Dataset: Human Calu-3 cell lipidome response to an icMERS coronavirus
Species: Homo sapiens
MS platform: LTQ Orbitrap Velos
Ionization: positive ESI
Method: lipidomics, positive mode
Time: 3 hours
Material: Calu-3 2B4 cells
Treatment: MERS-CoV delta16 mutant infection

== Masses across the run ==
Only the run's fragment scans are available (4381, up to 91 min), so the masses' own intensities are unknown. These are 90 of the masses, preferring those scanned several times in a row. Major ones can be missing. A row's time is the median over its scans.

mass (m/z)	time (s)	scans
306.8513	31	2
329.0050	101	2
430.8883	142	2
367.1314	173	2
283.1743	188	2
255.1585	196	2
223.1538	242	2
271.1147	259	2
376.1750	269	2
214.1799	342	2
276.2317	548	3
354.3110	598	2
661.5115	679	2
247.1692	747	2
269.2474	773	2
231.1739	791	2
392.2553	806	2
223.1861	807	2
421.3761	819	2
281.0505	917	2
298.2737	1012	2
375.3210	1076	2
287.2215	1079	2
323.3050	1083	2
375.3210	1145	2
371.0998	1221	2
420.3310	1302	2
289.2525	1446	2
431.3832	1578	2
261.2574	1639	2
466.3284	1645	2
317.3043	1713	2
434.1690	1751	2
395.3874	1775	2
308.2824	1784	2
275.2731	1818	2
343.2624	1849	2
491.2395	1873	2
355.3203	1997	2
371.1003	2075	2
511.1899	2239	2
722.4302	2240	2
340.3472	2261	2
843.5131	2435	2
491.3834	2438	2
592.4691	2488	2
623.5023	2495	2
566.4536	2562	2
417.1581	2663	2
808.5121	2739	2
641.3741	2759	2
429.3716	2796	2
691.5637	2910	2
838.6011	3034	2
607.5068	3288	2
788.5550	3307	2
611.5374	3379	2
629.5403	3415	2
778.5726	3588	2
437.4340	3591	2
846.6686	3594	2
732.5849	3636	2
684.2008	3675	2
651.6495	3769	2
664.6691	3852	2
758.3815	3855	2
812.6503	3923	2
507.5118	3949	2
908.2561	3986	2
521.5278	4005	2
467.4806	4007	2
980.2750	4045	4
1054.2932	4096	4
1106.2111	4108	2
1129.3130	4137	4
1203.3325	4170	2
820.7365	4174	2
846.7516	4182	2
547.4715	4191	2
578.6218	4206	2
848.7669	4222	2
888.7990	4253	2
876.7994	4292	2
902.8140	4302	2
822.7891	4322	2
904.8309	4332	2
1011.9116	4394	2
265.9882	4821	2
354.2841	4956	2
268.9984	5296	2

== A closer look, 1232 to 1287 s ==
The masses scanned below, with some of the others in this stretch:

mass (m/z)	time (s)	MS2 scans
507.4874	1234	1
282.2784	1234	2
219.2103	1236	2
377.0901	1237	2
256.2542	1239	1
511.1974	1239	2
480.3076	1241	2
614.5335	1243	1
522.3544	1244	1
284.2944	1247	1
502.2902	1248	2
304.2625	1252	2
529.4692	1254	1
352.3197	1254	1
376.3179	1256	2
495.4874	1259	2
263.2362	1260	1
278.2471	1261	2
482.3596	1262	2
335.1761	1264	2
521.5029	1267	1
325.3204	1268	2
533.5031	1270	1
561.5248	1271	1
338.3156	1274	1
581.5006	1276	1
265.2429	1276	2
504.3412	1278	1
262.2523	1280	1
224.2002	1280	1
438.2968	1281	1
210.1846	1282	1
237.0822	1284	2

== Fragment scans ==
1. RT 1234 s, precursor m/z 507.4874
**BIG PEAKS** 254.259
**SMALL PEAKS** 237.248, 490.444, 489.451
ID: Ion formula C32H63N2O2+; adduct and structure open. This scan alone may not settle the call.

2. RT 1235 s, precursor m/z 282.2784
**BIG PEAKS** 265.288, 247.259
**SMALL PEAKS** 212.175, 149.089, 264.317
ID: Ion formula probably C18H36NO+. Much of the strong signal is not assigned to this ion.

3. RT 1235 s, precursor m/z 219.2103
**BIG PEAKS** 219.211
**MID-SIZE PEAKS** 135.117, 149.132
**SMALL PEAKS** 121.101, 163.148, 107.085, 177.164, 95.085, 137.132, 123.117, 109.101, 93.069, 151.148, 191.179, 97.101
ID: Ion formula C16H27+; adduct and structure open.
Peak assignments: 93.069 C7H9+ | 95.085 C7H11+ | 107.085 C8H11+ | 109.101 C8H13+ | 121.101 C9H13+ (loss of C7H14) | 123.117 C9H15+ (loss of C7H12) | 135.117 C10H15+ (loss of C6H12) | 137.132 C10H17+ (loss of C6H10) | 149.132 C11H17+ (loss of C5H10) | 151.148 C11H19+ (loss of C5H8) | 163.148 C12H19+ (loss of C4H8) | 177.164 C13H21+ (loss of C3H6) | 191.179 C14H23+ (loss of C2H4) | 219.211 C16H27+ (precursor)

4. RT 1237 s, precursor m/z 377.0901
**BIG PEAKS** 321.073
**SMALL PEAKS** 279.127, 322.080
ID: Likely calcium adduct ion: CaC17H21O7+. This scan alone may not settle the call.

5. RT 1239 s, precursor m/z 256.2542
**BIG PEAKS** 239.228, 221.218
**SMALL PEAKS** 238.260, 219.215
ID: Losses from the precursor: NH3 to 239.228, H2O + NH3 to 221.218.

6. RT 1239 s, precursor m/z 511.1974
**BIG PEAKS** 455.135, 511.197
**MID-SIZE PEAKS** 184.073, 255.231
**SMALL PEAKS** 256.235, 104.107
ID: Losses from the precursor: C4H8 to 455.135. Fragments with one fitting formula: 104.107 C5H14NO+.

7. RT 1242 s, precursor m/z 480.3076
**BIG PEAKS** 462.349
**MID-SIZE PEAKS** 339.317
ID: Ion formula C23H47NO7P+; adduct and structure open. This scan alone may not settle the call. Much of the strong signal is not assigned to this ion.

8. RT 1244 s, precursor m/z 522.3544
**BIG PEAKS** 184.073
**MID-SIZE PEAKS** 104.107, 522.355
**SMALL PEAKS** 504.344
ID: Lipid: LPC 18:1 (C26H52NO7P, [M+H]+).
Peak assignments: 104.107 C5H14NO+ | 184.073 C5H15NO4P+ | 504.344 C26H51NO6P+ (loss of H2O) | 522.355 C26H53NO7P+ (precursor)

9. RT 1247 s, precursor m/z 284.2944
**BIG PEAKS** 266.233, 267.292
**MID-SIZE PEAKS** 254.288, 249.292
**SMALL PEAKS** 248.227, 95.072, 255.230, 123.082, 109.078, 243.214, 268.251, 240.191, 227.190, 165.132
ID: Ion formula probably C18H38NO+.

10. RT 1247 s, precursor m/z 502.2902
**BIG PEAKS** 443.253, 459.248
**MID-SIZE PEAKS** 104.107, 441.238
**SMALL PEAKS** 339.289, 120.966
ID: Probably LPE 18:1, C23H46NO7P, as [M+Na]+.
Peak assignments: 104.107 C5H14NO+ | 339.289 C21H39O3+ | 441.238 C21H39NaO6P+ (loss of C2H7NO) | 443.253 C21H41NaO6P+ (loss of C2H5NO) | 459.248 C21H41NaO7P+ (loss of C2H5N)

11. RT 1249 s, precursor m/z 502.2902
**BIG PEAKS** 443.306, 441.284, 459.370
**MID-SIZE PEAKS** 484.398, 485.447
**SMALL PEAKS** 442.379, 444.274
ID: Ion formula C23H46NNaO7P+; adduct and structure open. This scan alone may not settle the call. Much of the strong signal is not assigned to this ion.

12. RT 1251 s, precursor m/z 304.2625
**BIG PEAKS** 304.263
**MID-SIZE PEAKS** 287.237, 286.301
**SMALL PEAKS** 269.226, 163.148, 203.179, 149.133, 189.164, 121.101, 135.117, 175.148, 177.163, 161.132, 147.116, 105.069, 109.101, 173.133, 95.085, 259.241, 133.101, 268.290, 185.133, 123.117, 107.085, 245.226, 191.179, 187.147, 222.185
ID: Ion formula C20H34NO+; adduct and structure open. This scan alone may not settle the call.
Peak assignments: 95.085 C7H11+ | 105.069 C8H9+ | 109.101 C8H13+ | 121.101 C9H13+ | 133.101 C10H13+ | 135.117 C10H15+ | 147.116 C11H15+ | 149.133 C11H17+ | 161.132 C12H17+ | 163.148 C12H19+ | 173.133 C13H17+ | 175.148 C13H19+ | 177.163 C13H21+ | 189.164 C14H21+ | 203.179 C15H23+ | 259.241 C19H31+ (loss of CH3NO) | 269.226 C20H29+ (loss of H2O + NH3) | 287.237 C20H31O+ (loss of NH3) | 304.263 C20H34NO+ (precursor)

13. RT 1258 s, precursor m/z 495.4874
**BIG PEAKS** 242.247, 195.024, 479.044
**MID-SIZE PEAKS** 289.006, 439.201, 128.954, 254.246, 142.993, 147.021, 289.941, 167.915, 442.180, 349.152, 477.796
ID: Ion formula probably C31H63N2O2+. This scan alone may not settle the call.

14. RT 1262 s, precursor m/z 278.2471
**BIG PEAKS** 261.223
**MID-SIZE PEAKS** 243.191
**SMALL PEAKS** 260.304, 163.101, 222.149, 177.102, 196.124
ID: Ion formula C18H32NO+; adduct and structure open. This scan alone may not settle the call.

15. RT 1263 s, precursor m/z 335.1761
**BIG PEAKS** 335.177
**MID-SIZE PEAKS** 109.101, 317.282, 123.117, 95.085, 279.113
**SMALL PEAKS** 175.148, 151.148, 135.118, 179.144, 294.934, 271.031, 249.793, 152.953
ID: Fragments with one fitting formula: 151.148 C11H19+, 123.117 C9H15+, 109.101 C8H13+, 95.085 C7H11+.

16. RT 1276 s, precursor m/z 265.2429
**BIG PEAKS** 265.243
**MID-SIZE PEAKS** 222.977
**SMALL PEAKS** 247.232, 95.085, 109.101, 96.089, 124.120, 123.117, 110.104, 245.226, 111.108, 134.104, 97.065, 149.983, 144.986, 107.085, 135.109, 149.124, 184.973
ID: Losses from the precursor: H2O to 247.232.

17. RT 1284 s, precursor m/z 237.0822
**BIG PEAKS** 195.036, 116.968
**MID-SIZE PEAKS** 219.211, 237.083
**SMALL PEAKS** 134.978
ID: Likely inorganic or metal-containing ion.

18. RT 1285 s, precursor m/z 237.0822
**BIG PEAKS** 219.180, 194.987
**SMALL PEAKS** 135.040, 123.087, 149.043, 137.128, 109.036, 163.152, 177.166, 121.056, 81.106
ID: Likely inorganic or metal-containing ion. This scan alone may not settle the call.

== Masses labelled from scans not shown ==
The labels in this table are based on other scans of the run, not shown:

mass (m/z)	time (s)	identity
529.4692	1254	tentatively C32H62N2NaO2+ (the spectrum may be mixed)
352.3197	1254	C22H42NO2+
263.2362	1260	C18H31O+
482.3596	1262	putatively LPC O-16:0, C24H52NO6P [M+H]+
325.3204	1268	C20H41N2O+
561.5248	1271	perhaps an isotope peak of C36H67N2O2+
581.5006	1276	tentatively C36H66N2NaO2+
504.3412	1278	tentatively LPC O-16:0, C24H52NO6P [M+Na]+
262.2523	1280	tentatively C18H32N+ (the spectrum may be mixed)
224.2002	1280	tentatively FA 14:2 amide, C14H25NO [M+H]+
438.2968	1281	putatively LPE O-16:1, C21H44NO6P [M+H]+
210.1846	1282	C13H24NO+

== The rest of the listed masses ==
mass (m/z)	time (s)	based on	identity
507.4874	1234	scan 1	probably C32H63N2O2+
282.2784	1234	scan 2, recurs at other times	tentatively C18H36NO+ (the spectrum may be mixed) (perhaps background, or a peak's tail)
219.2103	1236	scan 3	C16H27+
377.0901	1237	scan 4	probably a calcium adduct ion
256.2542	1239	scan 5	unknown
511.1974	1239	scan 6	unknown
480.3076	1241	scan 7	probably C23H47NO7P+ (the spectrum may be mixed)
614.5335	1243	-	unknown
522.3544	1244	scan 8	LPC 18:1, C26H52NO7P [M+H]+
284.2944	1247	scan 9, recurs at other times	tentatively C18H38NO+ (perhaps background, or a peak's tail)
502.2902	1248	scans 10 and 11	likely LPE 18:1, C23H46NO7P [M+Na]+
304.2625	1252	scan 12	probably C20H34NO+
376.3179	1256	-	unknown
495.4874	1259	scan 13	tentatively C31H63N2O2+
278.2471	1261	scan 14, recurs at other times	probably C18H32NO+ (perhaps background, or a peak's tail)
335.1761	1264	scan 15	unknown
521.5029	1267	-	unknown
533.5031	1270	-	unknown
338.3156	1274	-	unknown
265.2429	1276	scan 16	unknown
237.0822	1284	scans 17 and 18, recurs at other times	probably an inorganic or metal-containing ion (perhaps background, or a peak's tail)